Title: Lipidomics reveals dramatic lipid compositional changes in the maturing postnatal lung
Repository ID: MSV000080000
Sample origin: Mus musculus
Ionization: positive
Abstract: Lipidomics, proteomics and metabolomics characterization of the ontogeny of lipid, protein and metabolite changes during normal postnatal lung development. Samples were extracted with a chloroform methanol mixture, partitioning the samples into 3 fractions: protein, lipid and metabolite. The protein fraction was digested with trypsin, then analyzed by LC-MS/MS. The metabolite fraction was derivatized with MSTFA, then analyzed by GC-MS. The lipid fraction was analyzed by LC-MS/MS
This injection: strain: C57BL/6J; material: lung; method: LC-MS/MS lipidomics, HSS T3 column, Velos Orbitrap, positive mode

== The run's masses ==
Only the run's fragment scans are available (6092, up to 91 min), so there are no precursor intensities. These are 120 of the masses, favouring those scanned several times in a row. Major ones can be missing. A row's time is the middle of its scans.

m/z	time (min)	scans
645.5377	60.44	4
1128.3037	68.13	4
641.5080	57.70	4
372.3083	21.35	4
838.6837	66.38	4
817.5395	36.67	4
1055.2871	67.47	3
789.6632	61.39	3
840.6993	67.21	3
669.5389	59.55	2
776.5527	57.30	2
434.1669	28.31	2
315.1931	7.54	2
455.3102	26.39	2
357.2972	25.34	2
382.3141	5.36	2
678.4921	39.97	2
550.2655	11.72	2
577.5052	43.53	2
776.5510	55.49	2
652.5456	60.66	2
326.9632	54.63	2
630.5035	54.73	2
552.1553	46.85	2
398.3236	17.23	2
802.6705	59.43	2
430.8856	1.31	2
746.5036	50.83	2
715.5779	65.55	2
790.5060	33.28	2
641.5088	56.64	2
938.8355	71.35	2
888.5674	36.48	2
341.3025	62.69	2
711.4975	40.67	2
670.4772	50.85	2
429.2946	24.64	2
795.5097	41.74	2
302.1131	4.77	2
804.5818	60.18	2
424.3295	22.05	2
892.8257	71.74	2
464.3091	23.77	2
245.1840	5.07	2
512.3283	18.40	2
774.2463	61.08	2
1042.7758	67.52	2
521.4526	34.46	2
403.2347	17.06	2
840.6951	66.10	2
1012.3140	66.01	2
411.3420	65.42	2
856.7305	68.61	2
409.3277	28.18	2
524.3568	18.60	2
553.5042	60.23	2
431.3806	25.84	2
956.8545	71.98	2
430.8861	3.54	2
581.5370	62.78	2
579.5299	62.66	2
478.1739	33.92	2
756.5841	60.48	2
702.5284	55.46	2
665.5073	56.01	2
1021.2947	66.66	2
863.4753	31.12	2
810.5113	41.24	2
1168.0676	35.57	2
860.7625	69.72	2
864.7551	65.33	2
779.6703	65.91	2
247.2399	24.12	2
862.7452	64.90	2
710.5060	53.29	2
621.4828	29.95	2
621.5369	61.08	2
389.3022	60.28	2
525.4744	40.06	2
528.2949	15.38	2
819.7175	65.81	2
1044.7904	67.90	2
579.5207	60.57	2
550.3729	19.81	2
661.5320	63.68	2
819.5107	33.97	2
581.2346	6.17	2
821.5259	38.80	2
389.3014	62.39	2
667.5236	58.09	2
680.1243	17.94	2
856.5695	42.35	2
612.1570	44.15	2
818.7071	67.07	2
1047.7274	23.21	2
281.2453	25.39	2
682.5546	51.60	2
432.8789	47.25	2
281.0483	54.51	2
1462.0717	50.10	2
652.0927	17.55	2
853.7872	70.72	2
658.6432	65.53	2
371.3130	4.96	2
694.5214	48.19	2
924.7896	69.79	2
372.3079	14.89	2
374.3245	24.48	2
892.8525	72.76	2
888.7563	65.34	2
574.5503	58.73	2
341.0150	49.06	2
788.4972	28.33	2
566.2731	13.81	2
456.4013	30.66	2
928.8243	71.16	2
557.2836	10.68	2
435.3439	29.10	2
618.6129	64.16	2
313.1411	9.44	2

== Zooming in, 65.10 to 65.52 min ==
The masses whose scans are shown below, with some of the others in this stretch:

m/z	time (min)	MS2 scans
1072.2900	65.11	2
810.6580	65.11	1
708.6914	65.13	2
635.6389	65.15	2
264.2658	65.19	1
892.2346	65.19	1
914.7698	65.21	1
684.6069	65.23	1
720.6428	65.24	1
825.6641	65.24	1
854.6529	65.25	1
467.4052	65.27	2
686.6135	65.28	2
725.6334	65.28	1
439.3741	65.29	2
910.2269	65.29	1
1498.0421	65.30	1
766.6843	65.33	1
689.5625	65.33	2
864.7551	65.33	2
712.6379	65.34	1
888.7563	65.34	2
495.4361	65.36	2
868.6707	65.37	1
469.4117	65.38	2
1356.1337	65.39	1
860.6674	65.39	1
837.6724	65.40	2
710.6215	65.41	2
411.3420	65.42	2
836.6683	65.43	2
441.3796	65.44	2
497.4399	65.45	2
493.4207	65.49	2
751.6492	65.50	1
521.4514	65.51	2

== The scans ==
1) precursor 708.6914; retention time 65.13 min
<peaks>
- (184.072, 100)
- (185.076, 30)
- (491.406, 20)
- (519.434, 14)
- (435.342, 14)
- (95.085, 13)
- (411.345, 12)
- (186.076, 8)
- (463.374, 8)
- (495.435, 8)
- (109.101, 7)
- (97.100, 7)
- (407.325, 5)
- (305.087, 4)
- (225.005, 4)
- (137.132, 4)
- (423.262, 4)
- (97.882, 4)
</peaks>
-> Small ions: 109.101 C8H13+, 97.100 C7H13+, 95.085 C7H11+.

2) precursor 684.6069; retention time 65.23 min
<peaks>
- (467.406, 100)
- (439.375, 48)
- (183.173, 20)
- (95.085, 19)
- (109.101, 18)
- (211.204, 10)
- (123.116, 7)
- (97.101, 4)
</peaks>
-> [M+NH4]+ of TG 38:0, C41H78O6 (rule-based lipid annotation).
Fragment ions:
- 467.406 C29H55O4+
- 439.375 C27H51O4+
- 211.204 C14H27O+
- 183.173 C12H23O+
- 123.116 C9H15+
- 109.101 C8H13+
- 97.101 C7H13+
- 95.085 C7H11+

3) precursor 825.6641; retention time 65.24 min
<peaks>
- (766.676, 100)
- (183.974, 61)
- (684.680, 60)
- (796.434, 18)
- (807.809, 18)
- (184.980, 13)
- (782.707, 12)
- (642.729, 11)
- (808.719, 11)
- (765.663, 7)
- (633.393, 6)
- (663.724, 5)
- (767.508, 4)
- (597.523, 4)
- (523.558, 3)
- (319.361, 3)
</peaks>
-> Best ion formula, uncertain: C51H89N2O6+. Another ion of the same compound would help confirm this.

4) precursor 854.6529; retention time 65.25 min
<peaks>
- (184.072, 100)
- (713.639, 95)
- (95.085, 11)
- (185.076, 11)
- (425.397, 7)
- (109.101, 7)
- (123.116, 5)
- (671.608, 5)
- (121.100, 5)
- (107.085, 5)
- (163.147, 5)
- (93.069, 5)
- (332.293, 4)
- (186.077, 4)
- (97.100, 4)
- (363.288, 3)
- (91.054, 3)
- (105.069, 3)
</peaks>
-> Precursor ion composition C49H93NO8P+; no structure assigned.
Fragment ions:
- 713.639 C47H85O4+ (loss of C2H8NO4P)
- 425.397 C27H53O3+
- 332.293 C22H38NO+
- 184.072 C5H15NO4P+
- 163.147 C12H19+
- 123.116 C9H15+
- 121.100 C9H13+
- 109.101 C8H13+
- 107.085 C8H11+
- 95.085 C7H11+
- 93.069 C7H9+

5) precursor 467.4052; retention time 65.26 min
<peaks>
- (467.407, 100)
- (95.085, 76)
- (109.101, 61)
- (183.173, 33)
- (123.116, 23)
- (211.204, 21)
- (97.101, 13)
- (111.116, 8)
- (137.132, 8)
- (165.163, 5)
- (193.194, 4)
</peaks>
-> Best ion formula, uncertain: C29H55O4+. Likely class: Glycerolipids.
Fragment ions:
- 467.407 C29H55O4+ precursor
- 211.204 C14H27O+
- 193.194 C14H25+
- 183.173 C12H23O+
- 165.163 C12H21+
- 137.132 C10H17+
- 123.116 C9H15+
- 111.116 C8H15+
- 109.101 C8H13+
- 97.101 C7H13+
- 95.085 C7H11+

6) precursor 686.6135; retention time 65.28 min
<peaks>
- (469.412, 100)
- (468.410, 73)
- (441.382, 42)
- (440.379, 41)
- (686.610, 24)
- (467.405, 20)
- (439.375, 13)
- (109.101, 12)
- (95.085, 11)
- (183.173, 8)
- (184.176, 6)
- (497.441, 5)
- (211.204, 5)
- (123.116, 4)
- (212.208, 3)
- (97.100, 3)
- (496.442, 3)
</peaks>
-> Small ions: 109.101 C8H13+, 95.085 C7H11+.

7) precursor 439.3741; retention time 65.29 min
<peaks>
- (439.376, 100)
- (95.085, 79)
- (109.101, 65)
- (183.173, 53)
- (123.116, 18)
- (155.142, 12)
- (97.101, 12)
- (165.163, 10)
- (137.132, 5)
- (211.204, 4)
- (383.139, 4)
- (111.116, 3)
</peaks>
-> Best ion formula, uncertain: C27H51O4+. Likely class: Glycerolipids.
Fragment ions:
- 439.376 C27H51O4+ precursor
- 211.204 C14H27O+
- 183.173 C12H23O+
- 165.163 C12H21+
- 155.142 C10H19O+
- 137.132 C10H17+
- 123.116 C9H15+
- 109.101 C8H13+
- 97.101 C7H13+
- 95.085 C7H11+

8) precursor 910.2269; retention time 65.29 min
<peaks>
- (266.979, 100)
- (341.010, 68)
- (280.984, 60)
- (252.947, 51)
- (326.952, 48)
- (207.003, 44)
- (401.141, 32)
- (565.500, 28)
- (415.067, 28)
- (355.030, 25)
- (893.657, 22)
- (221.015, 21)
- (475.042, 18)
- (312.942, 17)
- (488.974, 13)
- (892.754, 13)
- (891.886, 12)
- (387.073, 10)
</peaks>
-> Reads as siloxane background ion. This scan alone may not settle the call.

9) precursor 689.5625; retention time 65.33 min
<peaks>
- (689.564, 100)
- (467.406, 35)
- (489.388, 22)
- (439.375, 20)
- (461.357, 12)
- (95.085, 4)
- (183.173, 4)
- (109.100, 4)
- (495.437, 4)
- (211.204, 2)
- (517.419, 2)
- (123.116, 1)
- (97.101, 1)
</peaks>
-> Best ion formula, uncertain: C41H78NaO6+.
Fragment ions:
- 689.564 C41H78NaO6+ precursor
- 517.419 C31H58NaO4+ (loss of C10H20O2)
- 489.388 C29H54NaO4+
- 461.357 C27H50NaO4+
- 439.375 C27H51O4+
- 211.204 C14H27O+
- 183.173 C12H23O+
- 109.100 C8H13+
- 95.085 C7H11+

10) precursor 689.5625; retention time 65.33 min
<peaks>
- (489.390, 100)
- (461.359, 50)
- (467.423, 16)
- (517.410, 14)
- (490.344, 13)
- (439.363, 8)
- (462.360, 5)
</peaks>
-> Best ion formula, uncertain: C41H78NaO6+.
Fragment ions:
- 489.390 C29H54NaO4+
- 461.359 C27H50NaO4+

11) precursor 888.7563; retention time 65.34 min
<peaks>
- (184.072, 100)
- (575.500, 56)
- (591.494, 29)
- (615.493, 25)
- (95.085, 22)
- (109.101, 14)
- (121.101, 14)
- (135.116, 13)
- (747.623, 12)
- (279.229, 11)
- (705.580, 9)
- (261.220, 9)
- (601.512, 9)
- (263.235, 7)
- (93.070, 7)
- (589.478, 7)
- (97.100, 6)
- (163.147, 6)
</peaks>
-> Small ions: 163.147 C12H19+, 135.116 C10H15+, 121.101 C9H13+, 109.101 C8H13+, 97.100 C7H13+, 95.085 C7H11+, 93.070 C7H9+.

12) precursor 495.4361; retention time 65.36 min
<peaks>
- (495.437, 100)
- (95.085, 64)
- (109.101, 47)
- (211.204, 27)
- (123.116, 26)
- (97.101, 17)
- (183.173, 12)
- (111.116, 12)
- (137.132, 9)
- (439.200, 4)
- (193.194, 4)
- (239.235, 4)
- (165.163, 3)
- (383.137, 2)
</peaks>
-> Best ion formula, uncertain: C31H59O4+.
Fragment ions:
- 495.437 C31H59O4+ precursor
- 239.235 C16H31O+
- 211.204 C14H27O+
- 193.194 C14H25+
- 183.173 C12H23O+
- 165.163 C12H21+
- 137.132 C10H17+
- 123.116 C9H15+
- 111.116 C8H15+
- 109.101 C8H13+
- 97.101 C7H13+
- 95.085 C7H11+

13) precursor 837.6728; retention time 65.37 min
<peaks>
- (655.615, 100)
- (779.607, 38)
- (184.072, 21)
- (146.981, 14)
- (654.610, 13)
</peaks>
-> Ion formula C47H95N2NaO6P+; adduct and structure open.
Fragment ions:
- 654.610 C42H81NNaO2+ (loss of C5H14NO4P)
- 146.981 C2H5NaO4P+

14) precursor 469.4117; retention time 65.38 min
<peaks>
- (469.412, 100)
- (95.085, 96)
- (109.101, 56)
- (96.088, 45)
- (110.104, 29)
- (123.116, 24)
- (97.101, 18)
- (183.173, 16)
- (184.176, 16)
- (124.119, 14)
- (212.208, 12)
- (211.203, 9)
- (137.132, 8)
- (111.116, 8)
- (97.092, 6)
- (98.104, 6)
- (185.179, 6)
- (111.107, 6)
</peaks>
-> Small ions: 137.132 C10H17+, 123.116 C9H15+, 111.116 C8H15+, 109.101 C8H13+, 97.101 C7H13+, 95.085 C7H11+.

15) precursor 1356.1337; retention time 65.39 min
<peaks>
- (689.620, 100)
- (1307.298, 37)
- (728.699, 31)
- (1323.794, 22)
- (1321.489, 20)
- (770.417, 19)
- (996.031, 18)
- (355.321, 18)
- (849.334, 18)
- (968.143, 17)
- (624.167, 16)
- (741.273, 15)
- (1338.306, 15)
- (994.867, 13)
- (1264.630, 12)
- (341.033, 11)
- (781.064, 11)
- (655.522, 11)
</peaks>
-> Ion formula C82H156NaO12+; adduct and structure open. Another ion of the same compound would help confirm this. Much of the strong signal is not assigned to this ion.

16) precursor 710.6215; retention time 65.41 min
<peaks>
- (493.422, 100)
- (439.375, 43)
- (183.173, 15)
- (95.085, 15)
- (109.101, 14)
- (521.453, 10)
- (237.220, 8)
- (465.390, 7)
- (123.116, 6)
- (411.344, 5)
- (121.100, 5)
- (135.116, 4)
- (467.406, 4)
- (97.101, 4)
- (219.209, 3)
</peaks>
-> [M+NH4]+ of TG 40:1, C43H80O6 (rule-based lipid annotation).
Fragment ions:
- 521.453 C33H61O4+ (loss of C10H23NO2)
- 493.422 C31H57O4+
- 465.390 C29H53O4+
- 439.375 C27H51O4+
- 411.344 C25H47O4+
- 237.220 C16H29O+
- 183.173 C12H23O+
- 123.116 C9H15+
- 121.100 C9H13+
- 109.101 C8H13+
- 95.085 C7H11+

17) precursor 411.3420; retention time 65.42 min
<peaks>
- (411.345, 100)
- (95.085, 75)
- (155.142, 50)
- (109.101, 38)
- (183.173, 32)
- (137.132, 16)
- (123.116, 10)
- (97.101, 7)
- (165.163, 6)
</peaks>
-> Best ion formula, uncertain: C25H47O4+.
Fragment ions:
- 411.345 C25H47O4+ precursor
- 183.173 C12H23O+
- 165.163 C12H21+
- 155.142 C10H19O+
- 137.132 C10H17+
- 123.116 C9H15+
- 109.101 C8H13+
- 97.101 C7H13+
- 95.085 C7H11+

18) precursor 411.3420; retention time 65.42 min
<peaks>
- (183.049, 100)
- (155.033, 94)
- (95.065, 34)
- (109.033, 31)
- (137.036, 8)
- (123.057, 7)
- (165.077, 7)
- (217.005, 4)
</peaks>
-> Ion formula C25H47O4+; adduct and structure open. This scan alone may not settle the call. Much of the strong signal is not assigned to this ion.

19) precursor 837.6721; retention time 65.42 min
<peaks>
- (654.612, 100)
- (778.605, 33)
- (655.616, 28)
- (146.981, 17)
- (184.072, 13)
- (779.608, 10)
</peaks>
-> Likely formula C47H95N2O6P ([M+Na]+, ion C47H95N2NaO6P+). Likely class: Sphingolipids.
Fragment ions:
- 778.605 C44H86NNaO6P+ (loss of C3H9N)
- 146.981 C2H5NaO4P+

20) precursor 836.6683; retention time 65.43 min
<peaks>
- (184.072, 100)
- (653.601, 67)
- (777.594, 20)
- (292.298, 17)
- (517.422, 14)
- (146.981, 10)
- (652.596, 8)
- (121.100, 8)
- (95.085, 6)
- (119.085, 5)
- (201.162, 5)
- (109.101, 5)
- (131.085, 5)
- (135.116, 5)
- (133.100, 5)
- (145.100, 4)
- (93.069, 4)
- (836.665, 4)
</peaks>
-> Small ions: 121.100 C9H13+, 119.085 C9H11+, 95.085 C7H11+. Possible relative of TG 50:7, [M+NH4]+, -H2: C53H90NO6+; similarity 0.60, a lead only.

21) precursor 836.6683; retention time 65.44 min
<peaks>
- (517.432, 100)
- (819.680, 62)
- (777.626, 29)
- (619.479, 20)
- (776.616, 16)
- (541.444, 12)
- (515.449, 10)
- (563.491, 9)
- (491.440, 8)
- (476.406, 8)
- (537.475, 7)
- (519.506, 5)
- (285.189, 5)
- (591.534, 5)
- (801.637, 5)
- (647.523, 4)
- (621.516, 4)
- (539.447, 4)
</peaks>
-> Best ion formula, uncertain: C53H90NO6+.
Fragment ions:
- 801.637 C53H85O5+ (loss of H2O + NH3)
- 776.616 C50H82NO5+ (loss of C3H8O)
- 619.479 C37H65NO6+•
- 541.444 C32H61O6+
- 476.406 C30H54NO3+

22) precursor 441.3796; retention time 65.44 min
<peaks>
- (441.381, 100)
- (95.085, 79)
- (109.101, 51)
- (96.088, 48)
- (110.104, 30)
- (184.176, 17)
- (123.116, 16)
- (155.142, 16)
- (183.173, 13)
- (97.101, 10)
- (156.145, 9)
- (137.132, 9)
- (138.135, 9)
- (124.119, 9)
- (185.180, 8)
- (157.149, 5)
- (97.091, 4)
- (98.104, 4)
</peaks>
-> Small ions: 155.142 C10H19O+, 137.132 C10H17+, 123.116 C9H15+, 109.101 C8H13+, 97.101 C7H13+, 95.085 C7H11+.

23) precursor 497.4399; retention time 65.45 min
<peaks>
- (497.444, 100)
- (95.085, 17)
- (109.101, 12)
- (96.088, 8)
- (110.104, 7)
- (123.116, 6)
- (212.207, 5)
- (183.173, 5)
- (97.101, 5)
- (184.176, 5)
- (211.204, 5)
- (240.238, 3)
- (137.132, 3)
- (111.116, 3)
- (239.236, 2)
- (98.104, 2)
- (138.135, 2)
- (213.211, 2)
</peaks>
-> Small ions: 137.132 C10H17+, 123.116 C9H15+, 111.116 C8H15+, 109.101 C8H13+, 97.101 C7H13+, 95.085 C7H11+.

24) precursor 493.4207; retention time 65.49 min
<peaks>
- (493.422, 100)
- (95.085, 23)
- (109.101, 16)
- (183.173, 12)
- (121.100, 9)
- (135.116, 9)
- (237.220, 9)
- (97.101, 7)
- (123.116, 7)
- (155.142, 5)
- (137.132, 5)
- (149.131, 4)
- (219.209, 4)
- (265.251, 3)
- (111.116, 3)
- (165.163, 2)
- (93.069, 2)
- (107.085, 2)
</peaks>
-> Ion formula C31H57O4+; adduct and structure open. Likely class: Glycerolipids.
Fragment ions:
- 493.422 C31H57O4+ precursor
- 265.251 C18H33O+
- 237.220 C16H29O+
- 219.209 C16H27+
- 183.173 C12H23O+
- 165.163 C12H21+
- 155.142 C10H19O+
- 149.131 C11H17+
- 137.132 C10H17+
- 135.116 C10H15+
- 123.116 C9H15+
- 121.100 C9H13+
- 111.116 C8H15+
- 109.101 C8H13+
- 107.085 C8H11+
- 97.101 C7H13+
- 95.085 C7H11+
- 93.069 C7H9+

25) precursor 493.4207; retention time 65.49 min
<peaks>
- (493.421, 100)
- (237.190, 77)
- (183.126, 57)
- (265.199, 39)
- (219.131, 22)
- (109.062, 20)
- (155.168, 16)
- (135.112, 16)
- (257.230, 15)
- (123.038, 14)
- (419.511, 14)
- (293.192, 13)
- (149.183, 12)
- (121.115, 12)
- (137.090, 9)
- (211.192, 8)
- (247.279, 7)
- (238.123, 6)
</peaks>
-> Ion formula C31H57O4+; adduct and structure open. This scan alone may not settle the call. Much of the strong signal is not assigned to this ion.

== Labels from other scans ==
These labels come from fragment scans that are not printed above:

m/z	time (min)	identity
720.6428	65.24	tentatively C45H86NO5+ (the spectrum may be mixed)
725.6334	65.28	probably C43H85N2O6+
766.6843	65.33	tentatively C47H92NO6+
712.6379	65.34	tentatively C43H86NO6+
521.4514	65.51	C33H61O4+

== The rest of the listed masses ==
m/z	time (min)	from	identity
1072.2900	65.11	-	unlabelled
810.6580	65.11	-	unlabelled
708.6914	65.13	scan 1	unlabelled
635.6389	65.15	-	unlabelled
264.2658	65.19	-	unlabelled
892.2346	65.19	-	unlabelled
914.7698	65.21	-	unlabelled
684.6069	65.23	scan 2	TG 38:0, C41H78O6 [M+NH4]+
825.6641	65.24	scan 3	tentatively C51H89N2O6+
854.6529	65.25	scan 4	C49H93NO8P+
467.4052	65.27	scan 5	tentatively C29H55O4+
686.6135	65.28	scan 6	unlabelled
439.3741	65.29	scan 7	tentatively C27H51O4+
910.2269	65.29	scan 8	probably a siloxane background ion
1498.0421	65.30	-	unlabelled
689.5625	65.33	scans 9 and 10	tentatively C41H78NaO6+
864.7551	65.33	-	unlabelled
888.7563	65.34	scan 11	unlabelled
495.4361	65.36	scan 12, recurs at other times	tentatively C31H59O4+ (perhaps background, or a peak's tail)
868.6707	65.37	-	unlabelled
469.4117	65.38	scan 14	unlabelled
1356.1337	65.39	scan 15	probably C82H156NaO12+ (the spectrum may be mixed)
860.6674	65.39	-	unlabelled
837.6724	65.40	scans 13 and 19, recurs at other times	probably C47H95N2O6P [M+Na]+ (perhaps background, or a peak's tail)
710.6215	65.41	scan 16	TG 40:1, C43H80O6 [M+NH4]+
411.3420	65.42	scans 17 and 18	tentatively C25H47O4+
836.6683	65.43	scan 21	tentatively C53H90NO6+
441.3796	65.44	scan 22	unlabelled
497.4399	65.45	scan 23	unlabelled
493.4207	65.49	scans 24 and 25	C31H57O4+
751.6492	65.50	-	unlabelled